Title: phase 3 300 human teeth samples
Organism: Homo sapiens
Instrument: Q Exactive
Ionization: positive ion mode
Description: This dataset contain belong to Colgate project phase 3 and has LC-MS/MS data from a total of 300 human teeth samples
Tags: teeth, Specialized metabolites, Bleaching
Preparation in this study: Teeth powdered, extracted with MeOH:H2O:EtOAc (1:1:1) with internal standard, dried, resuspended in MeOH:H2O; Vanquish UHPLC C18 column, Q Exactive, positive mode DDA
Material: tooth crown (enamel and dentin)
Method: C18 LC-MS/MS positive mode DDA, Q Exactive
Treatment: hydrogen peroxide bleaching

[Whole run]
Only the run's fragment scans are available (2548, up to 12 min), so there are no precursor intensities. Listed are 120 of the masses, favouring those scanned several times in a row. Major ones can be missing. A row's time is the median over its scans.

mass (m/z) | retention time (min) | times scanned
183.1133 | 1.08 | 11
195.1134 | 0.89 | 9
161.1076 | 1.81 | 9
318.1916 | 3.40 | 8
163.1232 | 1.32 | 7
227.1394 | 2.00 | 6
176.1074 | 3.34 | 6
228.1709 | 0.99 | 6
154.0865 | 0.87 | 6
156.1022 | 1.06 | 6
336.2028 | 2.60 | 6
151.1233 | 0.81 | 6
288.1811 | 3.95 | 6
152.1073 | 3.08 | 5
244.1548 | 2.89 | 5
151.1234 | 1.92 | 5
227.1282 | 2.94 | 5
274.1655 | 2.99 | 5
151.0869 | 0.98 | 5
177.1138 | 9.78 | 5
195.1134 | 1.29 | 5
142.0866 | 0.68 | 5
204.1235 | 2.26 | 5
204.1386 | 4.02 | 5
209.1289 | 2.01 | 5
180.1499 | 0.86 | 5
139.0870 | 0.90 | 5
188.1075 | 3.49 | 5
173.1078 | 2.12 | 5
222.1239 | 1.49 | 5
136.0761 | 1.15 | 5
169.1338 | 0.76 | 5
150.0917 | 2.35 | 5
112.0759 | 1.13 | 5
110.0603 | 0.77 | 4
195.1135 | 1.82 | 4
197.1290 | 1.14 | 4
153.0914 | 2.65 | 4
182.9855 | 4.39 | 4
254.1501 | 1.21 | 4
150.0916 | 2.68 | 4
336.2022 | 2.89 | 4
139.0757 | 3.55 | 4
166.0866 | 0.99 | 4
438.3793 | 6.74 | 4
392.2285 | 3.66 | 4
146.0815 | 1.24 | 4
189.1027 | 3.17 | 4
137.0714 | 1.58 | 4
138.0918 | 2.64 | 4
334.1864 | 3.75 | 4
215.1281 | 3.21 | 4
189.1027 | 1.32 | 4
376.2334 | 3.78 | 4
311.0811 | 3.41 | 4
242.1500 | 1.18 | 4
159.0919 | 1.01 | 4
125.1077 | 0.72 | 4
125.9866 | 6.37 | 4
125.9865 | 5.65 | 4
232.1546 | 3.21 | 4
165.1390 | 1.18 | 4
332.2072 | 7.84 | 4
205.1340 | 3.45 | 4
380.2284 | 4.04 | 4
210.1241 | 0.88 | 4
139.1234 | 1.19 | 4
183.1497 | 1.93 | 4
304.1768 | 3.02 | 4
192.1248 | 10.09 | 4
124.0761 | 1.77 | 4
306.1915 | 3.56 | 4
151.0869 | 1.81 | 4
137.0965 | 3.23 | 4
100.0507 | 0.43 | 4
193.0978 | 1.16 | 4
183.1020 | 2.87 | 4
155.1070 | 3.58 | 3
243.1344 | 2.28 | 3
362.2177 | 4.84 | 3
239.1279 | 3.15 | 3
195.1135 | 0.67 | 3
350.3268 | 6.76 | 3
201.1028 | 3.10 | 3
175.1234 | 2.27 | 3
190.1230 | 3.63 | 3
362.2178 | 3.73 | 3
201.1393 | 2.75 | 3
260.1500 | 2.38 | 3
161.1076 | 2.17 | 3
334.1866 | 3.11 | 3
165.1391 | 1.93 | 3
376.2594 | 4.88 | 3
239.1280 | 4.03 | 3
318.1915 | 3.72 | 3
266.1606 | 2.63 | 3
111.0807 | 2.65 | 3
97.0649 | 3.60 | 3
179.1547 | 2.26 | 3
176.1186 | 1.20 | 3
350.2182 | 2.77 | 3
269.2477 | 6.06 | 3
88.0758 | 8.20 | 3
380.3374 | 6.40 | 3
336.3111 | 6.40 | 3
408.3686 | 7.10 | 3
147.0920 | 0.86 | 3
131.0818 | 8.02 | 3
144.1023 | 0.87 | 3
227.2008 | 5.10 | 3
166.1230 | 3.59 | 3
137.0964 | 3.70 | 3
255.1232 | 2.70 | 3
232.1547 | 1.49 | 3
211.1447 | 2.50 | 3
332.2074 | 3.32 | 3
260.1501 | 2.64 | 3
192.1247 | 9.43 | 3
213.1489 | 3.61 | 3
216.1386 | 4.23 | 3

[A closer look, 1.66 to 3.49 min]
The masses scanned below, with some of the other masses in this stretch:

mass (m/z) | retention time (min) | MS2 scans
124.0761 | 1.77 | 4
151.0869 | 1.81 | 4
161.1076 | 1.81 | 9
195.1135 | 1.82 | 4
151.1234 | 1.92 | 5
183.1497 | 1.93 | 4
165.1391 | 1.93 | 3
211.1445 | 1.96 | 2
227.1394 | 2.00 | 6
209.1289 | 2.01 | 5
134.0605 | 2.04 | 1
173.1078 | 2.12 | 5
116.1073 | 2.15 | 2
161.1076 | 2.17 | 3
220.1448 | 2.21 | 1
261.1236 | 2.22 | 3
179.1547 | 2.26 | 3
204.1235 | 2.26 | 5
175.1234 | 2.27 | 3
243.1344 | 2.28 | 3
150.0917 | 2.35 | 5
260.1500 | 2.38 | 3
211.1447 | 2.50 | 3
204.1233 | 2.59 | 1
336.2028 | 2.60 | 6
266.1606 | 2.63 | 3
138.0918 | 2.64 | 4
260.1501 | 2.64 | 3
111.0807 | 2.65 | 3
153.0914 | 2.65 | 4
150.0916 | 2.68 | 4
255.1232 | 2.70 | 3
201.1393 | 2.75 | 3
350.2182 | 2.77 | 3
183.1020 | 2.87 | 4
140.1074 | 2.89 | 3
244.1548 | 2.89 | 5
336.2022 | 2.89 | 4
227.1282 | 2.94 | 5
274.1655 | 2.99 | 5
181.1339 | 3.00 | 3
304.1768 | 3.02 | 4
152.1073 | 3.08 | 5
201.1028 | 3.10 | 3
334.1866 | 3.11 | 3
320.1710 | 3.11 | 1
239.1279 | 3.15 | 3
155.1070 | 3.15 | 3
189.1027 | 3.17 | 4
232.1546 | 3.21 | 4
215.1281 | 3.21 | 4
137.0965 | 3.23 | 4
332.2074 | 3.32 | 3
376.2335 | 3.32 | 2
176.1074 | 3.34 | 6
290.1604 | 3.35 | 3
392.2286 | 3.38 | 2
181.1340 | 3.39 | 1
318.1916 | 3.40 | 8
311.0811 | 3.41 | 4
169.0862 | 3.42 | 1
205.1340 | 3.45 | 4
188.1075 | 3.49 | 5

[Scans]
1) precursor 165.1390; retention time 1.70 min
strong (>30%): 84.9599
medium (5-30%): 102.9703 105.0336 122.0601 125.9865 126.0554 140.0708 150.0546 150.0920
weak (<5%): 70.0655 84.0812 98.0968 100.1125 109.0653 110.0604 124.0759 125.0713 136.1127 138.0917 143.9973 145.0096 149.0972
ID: Ion formula C10H17N2+; adduct and structure open. This scan alone may not settle the call. Much of the strong signal is not assigned to this ion.

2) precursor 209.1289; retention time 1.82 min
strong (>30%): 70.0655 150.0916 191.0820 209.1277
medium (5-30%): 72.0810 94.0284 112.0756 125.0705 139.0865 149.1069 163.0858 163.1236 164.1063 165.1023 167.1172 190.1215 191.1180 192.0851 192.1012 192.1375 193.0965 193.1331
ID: Ion formula C11H17N2O2+; adduct and structure open.
Annotated peaks: 209.1277 = C11H17N2O2+ (precursor); 191.1180 = C11H15N2O+ (H2O lost); 165.1023 = C9H13N2O+ (C2H4O lost); 163.1236 = C10H15N2+ (CH2O2 lost); 150.0916 = C9H12NO+ (C2H5NO lost); 149.1069 = C9H13N2+ (C2H4O2 lost); 139.0865 = C7H11N2O+ (C4H6O lost); 125.0705 = C6H9N2O+ (C5H8O lost); 112.0756 = C6H10NO+ (C5H7NO lost); 94.0284 = C5H4NO+; 72.0810 = C4H10N+; 70.0655 = C4H8N+

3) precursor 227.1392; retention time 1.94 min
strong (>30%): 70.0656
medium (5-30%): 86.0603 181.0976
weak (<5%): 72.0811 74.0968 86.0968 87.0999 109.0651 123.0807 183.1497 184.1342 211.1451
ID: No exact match. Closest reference: H-Pro-Val-OH, CC(C)C(NC(=O)C1CCCN1)C(=O)O ([M+H]+ 215.1390), shifted by +12.0000 (+C). (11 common, 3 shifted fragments) That gives C11H18N2O3 ([M+H]+). The scaffold is a hypothesis.
Annotated peaks: 123.0807 = C8H11O+; 86.0968 = C5H12N+; 86.0603 = C4H8NO+; 74.0968 = C4H12N+; 72.0811 = C4H10N+; 70.0656 = C4H8N+

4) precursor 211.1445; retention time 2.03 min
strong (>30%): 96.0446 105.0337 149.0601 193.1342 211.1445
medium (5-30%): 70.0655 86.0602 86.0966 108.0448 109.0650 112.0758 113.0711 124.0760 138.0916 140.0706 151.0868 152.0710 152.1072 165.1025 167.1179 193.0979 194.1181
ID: Ion C11H19N2O2+, likely [M+H]+ of C11H18N2O2; structure open.
Ranked candidates for C11H18N2O2 [M+H]+: Cyclo(proline-leucine), CC(C)CC1NC(=O)C2CCCN2C1=O 0.13; CC(=O)NCCCCNCc1ccco1 0.03; 1-acetyl-N-(cyclopropylmethyl)pyrrolidine-2-carboxamide, CC(=O)N1CCCC1C(=O)NCC1CC1 0.03; something else 0.81
Annotated peaks: 211.1445 = C11H19N2O2+ (precursor); 194.1181 = C11H16NO2+ (NH3 lost); 193.1342 = C11H17N2O+ (H2O lost); 167.1179 = C9H15N2O+ (C2H4O lost); 165.1025 = C9H13N2O+ (C2H6O lost); 152.1072 = C9H14NO+ (C2H5NO lost); 152.0710 = C8H10NO2+ (C3H9N lost); 151.0868 = C8H11N2O+ (C3H8O lost); 140.0706 = C7H10NO2+ (C4H9N lost); 138.0916 = C8H12NO+ (C3H7NO lost); 124.0760 = C7H10NO+ (C4H9NO lost); 113.0711 = C5H9N2O+ (C6H10O lost); 112.0758 = C6H10NO+ (C5H9NO lost); 109.0650 = C7H9O+; 108.0448 = C6H6NO+; 105.0337 = C7H5O+; 96.0446 = C5H6NO+; 86.0966 = C5H12N+; 86.0602 = C4H8NO+; 70.0655 = C4H8N+

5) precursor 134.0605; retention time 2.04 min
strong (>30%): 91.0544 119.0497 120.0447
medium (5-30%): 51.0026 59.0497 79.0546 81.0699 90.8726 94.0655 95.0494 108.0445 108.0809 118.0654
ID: Ion formula C8H8NO+; adduct and structure open.
Annotated peaks: 120.0447 = C7H6NO+ (CH2 lost); 108.0445 = C6H6NO+ (C2H2 lost); 95.0494 = C6H7O+ (C2HN lost); 91.0544 = C7H7+ (HNCO lost); 79.0546 = C6H7+ (C2HNO lost)

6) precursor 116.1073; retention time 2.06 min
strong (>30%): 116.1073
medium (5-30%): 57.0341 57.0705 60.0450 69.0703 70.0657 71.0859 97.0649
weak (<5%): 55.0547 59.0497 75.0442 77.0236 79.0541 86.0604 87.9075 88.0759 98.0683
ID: Ion formula C6H14NO+; adduct and structure open.
Annotated peaks: 116.1073 = C6H14NO+ (precursor); 88.0759 = C4H10NO+ (C2H4 lost); 86.0604 = C4H8NO+ (C2H6 lost); 71.0859 = C5H11+ (CH3NO lost); 70.0657 = C4H8N+ (C2H6O lost); 69.0703 = C5H9+ (CH5NO lost); 60.0450 = C2H6NO+ (C4H8 lost); 59.0497 = C3H7O+ (C3H7N lost); 57.0705 = C4H9+ (C2H5NO lost); 57.0341 = C3H5O+ (C3H9N lost); 55.0547 = C4H7+ (C2H7NO lost)

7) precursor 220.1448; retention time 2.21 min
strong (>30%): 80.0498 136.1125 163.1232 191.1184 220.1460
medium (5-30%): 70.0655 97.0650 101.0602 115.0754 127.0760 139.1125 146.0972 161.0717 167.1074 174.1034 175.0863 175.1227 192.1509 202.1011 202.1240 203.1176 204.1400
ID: Ion formula probably C12H18N3O+.
Annotated peaks: 220.1460 = C12H18N3O+ (precursor); 203.1176 = C12H15N2O+ (NH3 lost); 192.1509 = C11H18N3+ (CO lost); 191.1184 = C11H15N2O+ (CH3N lost); 175.1227 = C11H15N2+ (CH3NO lost); 175.0863 = C10H11N2O+ (C2H7N lost); 174.1034 = C10H12N3+ (C2H6O lost); 163.1232 = C10H15N2+ (C2H3NO lost); 161.0717 = C9H9N2O+ (C3H9N lost); 146.0972 = C10H12N+ (C2H6N2O lost); 139.1125 = C9H15O+ (C3H3N3 lost); 136.1125 = C9H14N+ (C3H4N2O lost); 97.0650 = C6H9O+; 80.0498 = C5H6N+; 70.0655 = C4H8N+

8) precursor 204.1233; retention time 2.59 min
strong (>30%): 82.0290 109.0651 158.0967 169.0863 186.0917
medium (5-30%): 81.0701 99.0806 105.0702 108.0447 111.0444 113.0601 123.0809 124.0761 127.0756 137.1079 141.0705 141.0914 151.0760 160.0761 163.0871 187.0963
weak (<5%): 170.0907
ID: Ion formula C9H18NO4+; adduct and structure open.
Annotated peaks: 169.0863 = C9H13O3+ (H2O + NH3 lost); 151.0760 = C9H11O2+ (2 H2O + NH3 lost); 141.0914 = C8H13O2+ (CH5NO2 lost); 127.0756 = C7H11O2+ (C2H7NO2 lost); 123.0809 = C8H11O+; 113.0601 = C6H9O2+ (C3H9NO2 lost); 111.0444 = C6H7O2+; 109.0651 = C7H9O+; 105.0702 = C8H9+; 99.0806 = C6H11O+; 81.0701 = C6H9+

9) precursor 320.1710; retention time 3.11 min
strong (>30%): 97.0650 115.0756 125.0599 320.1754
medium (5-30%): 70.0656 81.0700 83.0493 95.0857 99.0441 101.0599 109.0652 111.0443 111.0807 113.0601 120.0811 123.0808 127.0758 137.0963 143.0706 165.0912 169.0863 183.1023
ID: Ion formula C14H26NO7+; adduct and structure open.
Annotated peaks: 183.1023 = C10H15O3+; 169.0863 = C9H13O3+; 165.0912 = C10H13O2+; 143.0706 = C7H11O3+; 137.0963 = C9H13O+; 127.0758 = C7H11O2+; 125.0599 = C7H9O2+; 123.0808 = C8H11O+; 115.0756 = C6H11O2+; 113.0601 = C6H9O2+; 111.0807 = C7H11O+; 111.0443 = C6H7O2+; 109.0652 = C7H9O+; 101.0599 = C5H9O2+; 99.0441 = C5H7O2+; 97.0650 = C6H9O+; 95.0857 = C7H11+; 83.0493 = C5H7O+; 81.0700 = C6H9+

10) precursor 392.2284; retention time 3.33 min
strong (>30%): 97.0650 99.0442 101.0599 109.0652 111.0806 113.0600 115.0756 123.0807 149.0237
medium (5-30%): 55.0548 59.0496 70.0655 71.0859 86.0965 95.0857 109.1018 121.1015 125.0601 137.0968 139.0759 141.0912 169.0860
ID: Ion formula C18H34NO8+; adduct and structure open.
Annotated peaks: 169.0860 = C9H13O3+; 149.0237 = C8H5O3+; 141.0912 = C8H13O2+; 139.0759 = C8H11O2+; 137.0968 = C9H13O+; 125.0601 = C7H9O2+; 123.0807 = C8H11O+; 121.1015 = C9H13+; 115.0756 = C6H11O2+; 113.0600 = C6H9O2+; 111.0806 = C7H11O+; 109.1018 = C8H13+; 109.0652 = C7H9O+; 101.0599 = C5H9O2+; 99.0442 = C5H7O2+; 97.0650 = C6H9O+; 95.0857 = C7H11+; 71.0859 = C5H11+; 59.0496 = C3H7O+; 55.0548 = C4H7+

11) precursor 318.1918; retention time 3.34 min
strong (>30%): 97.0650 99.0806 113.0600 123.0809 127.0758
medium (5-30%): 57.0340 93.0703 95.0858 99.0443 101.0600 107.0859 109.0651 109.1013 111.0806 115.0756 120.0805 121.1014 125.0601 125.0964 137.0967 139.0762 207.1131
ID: Ion C15H28NO6+, likely [M+NH4]+ of C15H24O6; structure open.
Annotated peaks: 139.0762 = C8H11O2+; 137.0967 = C9H13O+; 127.0758 = C7H11O2+; 125.0964 = C8H13O+; 125.0601 = C7H9O2+; 123.0809 = C8H11O+; 121.1014 = C9H13+; 115.0756 = C6H11O2+; 113.0600 = C6H9O2+; 111.0806 = C7H11O+; 109.1013 = C8H13+; 109.0651 = C7H9O+; 107.0859 = C8H11+; 101.0600 = C5H9O2+; 99.0806 = C6H11O+; 99.0443 = C5H7O2+; 97.0650 = C6H9O+; 95.0858 = C7H11+; 93.0703 = C7H9+; 57.0340 = C3H5O+

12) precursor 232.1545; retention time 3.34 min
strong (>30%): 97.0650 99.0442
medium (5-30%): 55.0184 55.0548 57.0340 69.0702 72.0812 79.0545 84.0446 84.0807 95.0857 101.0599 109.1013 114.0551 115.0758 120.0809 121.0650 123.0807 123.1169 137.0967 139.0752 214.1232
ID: Ion C11H22NO4+, likely [M+NH4]+ of C11H18O4; structure open.
Annotated peaks: 139.0752 = C8H11O2+; 137.0967 = C9H13O+; 123.1169 = C9H15+; 123.0807 = C8H11O+; 121.0650 = C8H9O+; 115.0758 = C6H11O2+; 109.1013 = C8H13+; 101.0599 = C5H9O2+; 99.0442 = C5H7O2+; 97.0650 = C6H9O+; 95.0857 = C7H11+; 79.0545 = C6H7+; 69.0702 = C5H9+; 57.0340 = C3H5O+; 55.0548 = C4H7+; 55.0184 = C3H3O+

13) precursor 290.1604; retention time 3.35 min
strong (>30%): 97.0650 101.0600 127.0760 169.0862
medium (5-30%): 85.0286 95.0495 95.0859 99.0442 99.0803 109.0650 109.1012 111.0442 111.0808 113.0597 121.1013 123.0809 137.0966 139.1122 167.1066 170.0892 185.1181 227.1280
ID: Ion formula C13H24NO6+; adduct and structure open.
Annotated peaks: 227.1280 = C12H19O4+ (CH5NO2 lost); 185.1181 = C10H17O3+; 169.0862 = C9H13O3+; 167.1066 = C10H15O2+; 139.1122 = C9H15O+; 137.0966 = C9H13O+; 127.0760 = C7H11O2+; 123.0809 = C8H11O+; 121.1013 = C9H13+; 113.0597 = C6H9O2+; 111.0808 = C7H11O+; 111.0442 = C6H7O2+; 109.1012 = C8H13+; 109.0650 = C7H9O+; 101.0600 = C5H9O2+; 99.0803 = C6H11O+; 99.0442 = C5H7O2+; 97.0650 = C6H9O+; 95.0859 = C7H11+; 95.0495 = C6H7O+; 85.0286 = C4H5O2+

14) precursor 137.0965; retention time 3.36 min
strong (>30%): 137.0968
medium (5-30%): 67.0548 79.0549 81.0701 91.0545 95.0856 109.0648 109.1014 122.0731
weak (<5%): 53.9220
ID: Ion formula C9H13O+; adduct and structure open.
Ranked candidates for C9H12O [M+H]+: 4-Ethyl-2-methylphenol, CCc1ccc(O)c(C)c1 0.05; 2-Ethyl-6-methylphenol, CCc1cccc(C)c1O 0.04; Cc1ccc(C(C)O)cc1 0.04; 2-Ethyl-4-methylphenol, CCc1cc(C)ccc1O 0.03; something else 0.84
Annotated peaks: 137.0968 = C9H13O+ (precursor); 122.0731 = C8H10O+•; 109.1014 = C8H13+ (CO lost); 109.0648 = C7H9O+ (C2H4 lost); 95.0856 = C7H11+ (C2H2O lost); 91.0545 = C7H7+ (C2H6O lost); 81.0701 = C6H9+ (C3H4O lost); 79.0549 = C6H7+ (C3H6O lost); 67.0548 = C5H7+ (C4H6O lost)

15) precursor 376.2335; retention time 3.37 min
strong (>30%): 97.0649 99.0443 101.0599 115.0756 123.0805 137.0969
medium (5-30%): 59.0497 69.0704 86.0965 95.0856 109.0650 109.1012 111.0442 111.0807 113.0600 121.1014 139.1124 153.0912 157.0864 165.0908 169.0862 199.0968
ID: Ion C18H34NO7+, likely [M+NH4]+ of C18H30O7; structure open.
Annotated peaks: 199.0968 = C10H15O4+; 169.0862 = C9H13O3+; 165.0908 = C10H13O2+; 157.0864 = C8H13O3+; 153.0912 = C9H13O2+; 139.1124 = C9H15O+; 137.0969 = C9H13O+; 123.0805 = C8H11O+; 121.1014 = C9H13+; 115.0756 = C6H11O2+; 113.0600 = C6H9O2+; 111.0807 = C7H11O+; 111.0442 = C6H7O2+; 109.1012 = C8H13+; 109.0650 = C7H9O+; 101.0599 = C5H9O2+; 99.0443 = C5H7O2+; 97.0649 = C6H9O+; 95.0856 = C7H11+; 69.0704 = C5H9+; 59.0497 = C3H7O+

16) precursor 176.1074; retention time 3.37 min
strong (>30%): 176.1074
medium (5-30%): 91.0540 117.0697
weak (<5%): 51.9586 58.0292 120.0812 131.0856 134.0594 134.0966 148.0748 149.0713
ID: Ion formula C11H14NO+; adduct and structure open.
Annotated peaks: 176.1074 = C11H14NO+ (precursor); 134.0966 = C9H12N+ (C2H2O lost); 131.0856 = C10H11+ (CH3NO lost); 120.0812 = C8H10N+ (C3H4O lost); 117.0697 = C9H9+ (C2H5NO lost); 91.0540 = C7H7+ (C4H7NO lost); 58.0292 = C2H4NO+

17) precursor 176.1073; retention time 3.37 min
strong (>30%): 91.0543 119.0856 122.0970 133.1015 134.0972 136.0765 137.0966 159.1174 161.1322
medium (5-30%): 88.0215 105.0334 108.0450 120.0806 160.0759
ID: Ion formula C11H14NO+; adduct and structure open.
Annotated peaks: 160.0759 = C10H10NO+ (CH4 lost); 137.0966 = C9H13O+ (C2HN lost); 136.0765 = C8H10NO+ (C3H4 lost); 134.0972 = C9H12N+ (C2H2O lost); 133.1015 = C10H13+ (HNCO lost); 122.0970 = C8H12N+ (C3H2O lost); 120.0806 = C8H10N+ (C3H4O lost); 119.0856 = C9H11+ (C2H3NO lost); 108.0450 = C6H6NO+ (C5H8 lost); 105.0334 = C7H5O+ (C4H9N lost); 91.0543 = C7H7+ (C4H7NO lost)

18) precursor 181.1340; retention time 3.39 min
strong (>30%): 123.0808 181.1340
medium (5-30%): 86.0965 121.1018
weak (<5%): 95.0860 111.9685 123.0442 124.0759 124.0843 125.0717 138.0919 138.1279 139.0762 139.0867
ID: Ion formula C10H17N2O+; adduct and structure open.
Annotated peaks: 181.1340 = C10H17N2O+ (precursor); 123.0808 = C8H11O+ (C2H6N2 lost); 121.1018 = C9H13+ (CH4N2O lost); 86.0965 = C5H12N+ (C5H5NO lost)

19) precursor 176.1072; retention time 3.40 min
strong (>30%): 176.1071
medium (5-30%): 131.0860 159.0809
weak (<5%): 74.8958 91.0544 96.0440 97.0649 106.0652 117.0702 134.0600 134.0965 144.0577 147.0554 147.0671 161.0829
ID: Ion formula C11H14NO+; adduct and structure open.
Annotated peaks: 176.1071 = C11H14NO+ (precursor); 159.0809 = C11H11O+ (NH3 lost); 144.0577 = C10H8O+•; 134.0965 = C9H12N+ (C2H2O lost); 134.0600 = C8H8NO+ (C3H6 lost); 131.0860 = C10H11+ (CH3NO lost); 117.0702 = C9H9+ (C2H5NO lost); 106.0652 = C7H8N+ (C4H6O lost); 97.0649 = C6H9O+ (C5H5N lost); 96.0440 = C5H6NO+ (C6H8 lost); 91.0544 = C7H7+ (C4H7NO lost)

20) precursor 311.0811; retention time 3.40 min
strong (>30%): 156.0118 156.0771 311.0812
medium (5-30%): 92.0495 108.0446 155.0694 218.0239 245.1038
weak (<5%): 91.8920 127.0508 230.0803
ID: Putatively Sulfadimethoxine (C12H14N4O4S, [M+H]+): O(C)c1nc(NS(=O)(=O)c2ccc(N)cc2)cc(OC)n1 Ambiguous: Sulfadoxine (COc1ncnc(NS(=O)(=O)c2ccc(N)cc2)c1OC) fits too. Belongs to Benzenoids > Benzene and substituted derivatives.
Annotated peaks: 311.0812 = C12H15N4O4S+ (precursor); 245.1038 = C12H13N4O2+ (H2O2S lost); 218.0239 = C6H8N3O4S+ (C6H7N lost); 156.0771 = C6H10N3O2+; 156.0118 = C6H6NO2S+; 127.0508 = C5H7N2O2+; 108.0446 = C6H6NO+; 92.0495 = C6H6N+

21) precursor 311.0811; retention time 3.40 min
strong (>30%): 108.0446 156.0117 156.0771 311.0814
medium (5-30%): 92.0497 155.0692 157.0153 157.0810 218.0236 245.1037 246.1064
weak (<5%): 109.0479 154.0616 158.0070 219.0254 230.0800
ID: Putatively Sulfadimethoxine (C12H14N4O4S, [M+H]+): COc1cc(NS(=O)(=O)c2ccc(N)cc2)nc(OC)n1 The isomer Sulfadoxine (COc1ncnc(NS(=O)(=O)c2ccc(N)cc2)c1OC) fits about as well. Class: Benzenoids > Benzene and substituted derivatives.
Annotated peaks: 311.0814 = C12H15N4O4S+ (precursor); 245.1037 = C12H13N4O2+ (H2O2S lost); 218.0236 = C6H8N3O4S+ (C6H7N lost); 156.0771 = C6H10N3O2+; 156.0117 = C6H6NO2S+; 154.0616 = C6H8N3O2+; 108.0446 = C6H6NO+; 92.0497 = C6H6N+

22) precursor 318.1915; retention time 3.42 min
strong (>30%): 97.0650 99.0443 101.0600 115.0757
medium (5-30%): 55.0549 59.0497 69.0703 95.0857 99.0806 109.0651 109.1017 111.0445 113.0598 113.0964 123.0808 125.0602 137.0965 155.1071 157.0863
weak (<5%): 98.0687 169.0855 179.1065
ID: Ion C15H28NO6+, likely [M+NH4]+ of C15H24O6; structure open.
Ranked candidates for C15H24O6 [M+NH4]+: CC=COC1C(C2COC(C)(C)O2)OC2OC(C)(C)OC21 0.12; something else 0.88
Annotated peaks: 169.0855 = C9H13O3+; 157.0863 = C8H13O3+; 155.1071 = C9H15O2+; 137.0965 = C9H13O+; 125.0602 = C7H9O2+; 123.0808 = C8H11O+; 115.0757 = C6H11O2+; 113.0964 = C7H13O+; 113.0598 = C6H9O2+; 111.0445 = C6H7O2+; 109.1017 = C8H13+; 109.0651 = C7H9O+; 101.0600 = C5H9O2+; 99.0806 = C6H11O+; 99.0443 = C5H7O2+; 97.0650 = C6H9O+; 95.0857 = C7H11+; 69.0703 = C5H9+; 59.0497 = C3H7O+; 55.0549 = C4H7+

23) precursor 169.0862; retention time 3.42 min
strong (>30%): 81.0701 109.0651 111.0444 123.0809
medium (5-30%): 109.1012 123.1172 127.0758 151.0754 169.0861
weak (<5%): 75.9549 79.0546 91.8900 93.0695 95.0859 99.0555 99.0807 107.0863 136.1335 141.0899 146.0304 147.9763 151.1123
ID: Ion formula C9H13O3+; adduct and structure open.
Annotated peaks: 169.0861 = C9H13O3+ (precursor); 151.0754 = C9H11O2+ (H2O lost); 127.0758 = C7H11O2+ (C2H2O lost); 123.0809 = C8H11O+ (CH2O2 lost); 111.0444 = C6H7O2+ (C3H6O lost); 109.0651 = C7H9O+ (C2H4O2 lost); 99.0807 = C6H11O+ (C3H2O2 lost); 81.0701 = C6H9+ (C3H4O3 lost)

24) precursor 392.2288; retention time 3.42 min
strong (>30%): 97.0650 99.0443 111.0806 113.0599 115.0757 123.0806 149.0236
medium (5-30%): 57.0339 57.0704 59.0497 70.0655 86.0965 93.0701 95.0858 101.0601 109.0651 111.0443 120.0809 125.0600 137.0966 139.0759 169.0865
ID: Ion formula C18H34NO8+; adduct and structure open.
Annotated peaks: 169.0865 = C9H13O3+; 149.0236 = C8H5O3+; 139.0759 = C8H11O2+; 137.0966 = C9H13O+; 125.0600 = C7H9O2+; 123.0806 = C8H11O+; 115.0757 = C6H11O2+; 113.0599 = C6H9O2+; 111.0806 = C7H11O+; 111.0443 = C6H7O2+; 109.0651 = C7H9O+; 101.0601 = C5H9O2+; 99.0443 = C5H7O2+; 97.0650 = C6H9O+; 95.0858 = C7H11+; 93.0701 = C7H9+; 59.0497 = C3H7O+; 57.0704 = C4H9+; 57.0339 = C3H5O+

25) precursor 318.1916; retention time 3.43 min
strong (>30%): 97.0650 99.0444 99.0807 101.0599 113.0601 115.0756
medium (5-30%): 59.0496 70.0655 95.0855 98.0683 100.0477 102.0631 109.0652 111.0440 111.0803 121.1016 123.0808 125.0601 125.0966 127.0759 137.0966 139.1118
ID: Ion C15H28NO6+, likely [M+NH4]+ of C15H24O6; structure open.
Annotated peaks: 139.1118 = C9H15O+; 137.0966 = C9H13O+; 127.0759 = C7H11O2+; 125.0966 = C8H13O+; 125.0601 = C7H9O2+; 123.0808 = C8H11O+; 121.1016 = C9H13+; 115.0756 = C6H11O2+; 113.0601 = C6H9O2+; 111.0803 = C7H11O+; 111.0440 = C6H7O2+; 109.0652 = C7H9O+; 101.0599 = C5H9O2+; 99.0807 = C6H11O+; 99.0444 = C5H7O2+; 97.0650 = C6H9O+; 95.0855 = C7H11+; 59.0496 = C3H7O+

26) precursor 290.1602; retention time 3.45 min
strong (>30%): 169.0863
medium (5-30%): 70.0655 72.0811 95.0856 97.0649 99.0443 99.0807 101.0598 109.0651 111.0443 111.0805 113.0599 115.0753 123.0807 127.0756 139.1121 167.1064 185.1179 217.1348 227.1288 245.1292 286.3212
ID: Ion C13H24NO6+, likely [M+NH4]+ of C13H20O6; structure open.
Annotated peaks: 227.1288 = C12H19O4+ (CH5NO2 lost); 185.1179 = C10H17O3+; 169.0863 = C9H13O3+; 167.1064 = C10H15O2+; 139.1121 = C9H15O+; 127.0756 = C7H11O2+; 123.0807 = C8H11O+; 115.0753 = C6H11O2+; 113.0599 = C6H9O2+; 111.0805 = C7H11O+; 111.0443 = C6H7O2+; 109.0651 = C7H9O+; 101.0598 = C5H9O2+; 99.0807 = C6H11O+; 99.0443 = C5H7O2+; 97.0649 = C6H9O+; 95.0856 = C7H11+

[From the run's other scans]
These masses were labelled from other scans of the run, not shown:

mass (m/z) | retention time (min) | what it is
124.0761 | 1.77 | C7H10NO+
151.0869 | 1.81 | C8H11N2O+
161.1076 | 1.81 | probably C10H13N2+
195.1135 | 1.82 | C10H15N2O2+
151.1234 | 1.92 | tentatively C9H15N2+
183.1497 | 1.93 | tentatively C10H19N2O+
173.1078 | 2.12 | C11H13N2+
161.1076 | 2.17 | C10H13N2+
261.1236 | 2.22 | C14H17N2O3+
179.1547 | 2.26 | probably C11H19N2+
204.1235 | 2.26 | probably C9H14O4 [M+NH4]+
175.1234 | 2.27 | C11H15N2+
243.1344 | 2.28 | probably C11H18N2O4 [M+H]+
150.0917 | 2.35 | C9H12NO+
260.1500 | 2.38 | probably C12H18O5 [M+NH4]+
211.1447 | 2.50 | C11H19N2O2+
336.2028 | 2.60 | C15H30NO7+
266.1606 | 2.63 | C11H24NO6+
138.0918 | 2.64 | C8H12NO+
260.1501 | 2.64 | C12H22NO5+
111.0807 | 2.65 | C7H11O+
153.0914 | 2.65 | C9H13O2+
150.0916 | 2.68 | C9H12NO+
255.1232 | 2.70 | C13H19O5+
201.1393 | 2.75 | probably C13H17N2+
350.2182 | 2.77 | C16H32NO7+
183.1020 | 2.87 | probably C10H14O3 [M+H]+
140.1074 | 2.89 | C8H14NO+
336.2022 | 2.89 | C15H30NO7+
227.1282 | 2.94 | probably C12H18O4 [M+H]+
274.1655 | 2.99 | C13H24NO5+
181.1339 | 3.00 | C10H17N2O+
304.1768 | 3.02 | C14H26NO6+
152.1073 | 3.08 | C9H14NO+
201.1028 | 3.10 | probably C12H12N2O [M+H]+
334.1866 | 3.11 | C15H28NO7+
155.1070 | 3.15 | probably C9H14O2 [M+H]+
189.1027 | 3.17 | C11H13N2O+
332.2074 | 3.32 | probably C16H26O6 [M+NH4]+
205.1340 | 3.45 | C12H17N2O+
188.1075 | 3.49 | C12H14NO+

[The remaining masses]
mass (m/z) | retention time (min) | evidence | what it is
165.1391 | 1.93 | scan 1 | probably C10H17N2+ (the spectrum may be mixed)
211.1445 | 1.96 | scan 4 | probably C11H18N2O2 [M+H]+
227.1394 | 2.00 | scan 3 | probably C11H18N2O3 [M+H]+
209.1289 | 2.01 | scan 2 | C11H17N2O2+
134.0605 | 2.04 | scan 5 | C8H8NO+
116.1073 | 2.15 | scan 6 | C6H14NO+
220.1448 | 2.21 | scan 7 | tentatively C12H18N3O+
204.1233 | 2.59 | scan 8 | C9H18NO4+
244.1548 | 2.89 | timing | probably [M+NH4]+ of the molecule that gives 227.1282 (C12H18O4)
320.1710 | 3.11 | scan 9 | C14H26NO7+
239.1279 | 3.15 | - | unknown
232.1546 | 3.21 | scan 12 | probably C11H18O4 [M+NH4]+
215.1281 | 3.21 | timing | probably [M+H]+ of the molecule that gives 232.1546 (C11H18O4)
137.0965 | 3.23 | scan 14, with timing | probably [M+H-H2O]+ of the molecule that gives 155.1070 (C9H14O2)
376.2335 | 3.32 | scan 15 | probably C18H30O7 [M+NH4]+
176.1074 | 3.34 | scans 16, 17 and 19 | C11H14NO+
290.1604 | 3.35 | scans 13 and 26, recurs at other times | probably C13H20O6 [M+NH4]+ (perhaps background, or a peak's tail)
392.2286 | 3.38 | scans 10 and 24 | C18H34NO8+
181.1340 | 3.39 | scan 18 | C10H17N2O+
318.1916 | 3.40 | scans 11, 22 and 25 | probably C15H24O6 [M+NH4]+
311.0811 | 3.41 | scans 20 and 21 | putatively Sulfadimethoxine or an isomer, C12H14N4O4S [M+H]+, often an added standard
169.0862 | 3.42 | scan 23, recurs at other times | C9H13O3+ (perhaps background, or a peak's tail)

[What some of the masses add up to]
- At 2.94 min, 2 masses probably come from one molecule, C12H18O4: 227.1282 [M+H]+ and 244.1548 [M+NH4]+.
- At 3.15 min, 2 masses probably come from one molecule, C9H14O2: 155.1070 [M+H]+ and 137.0965 [M+H-H2O]+.
- At 3.21 min, 2 masses probably come from one molecule, C11H18O4: 232.1546 [M+NH4]+ and 215.1281 [M+H]+.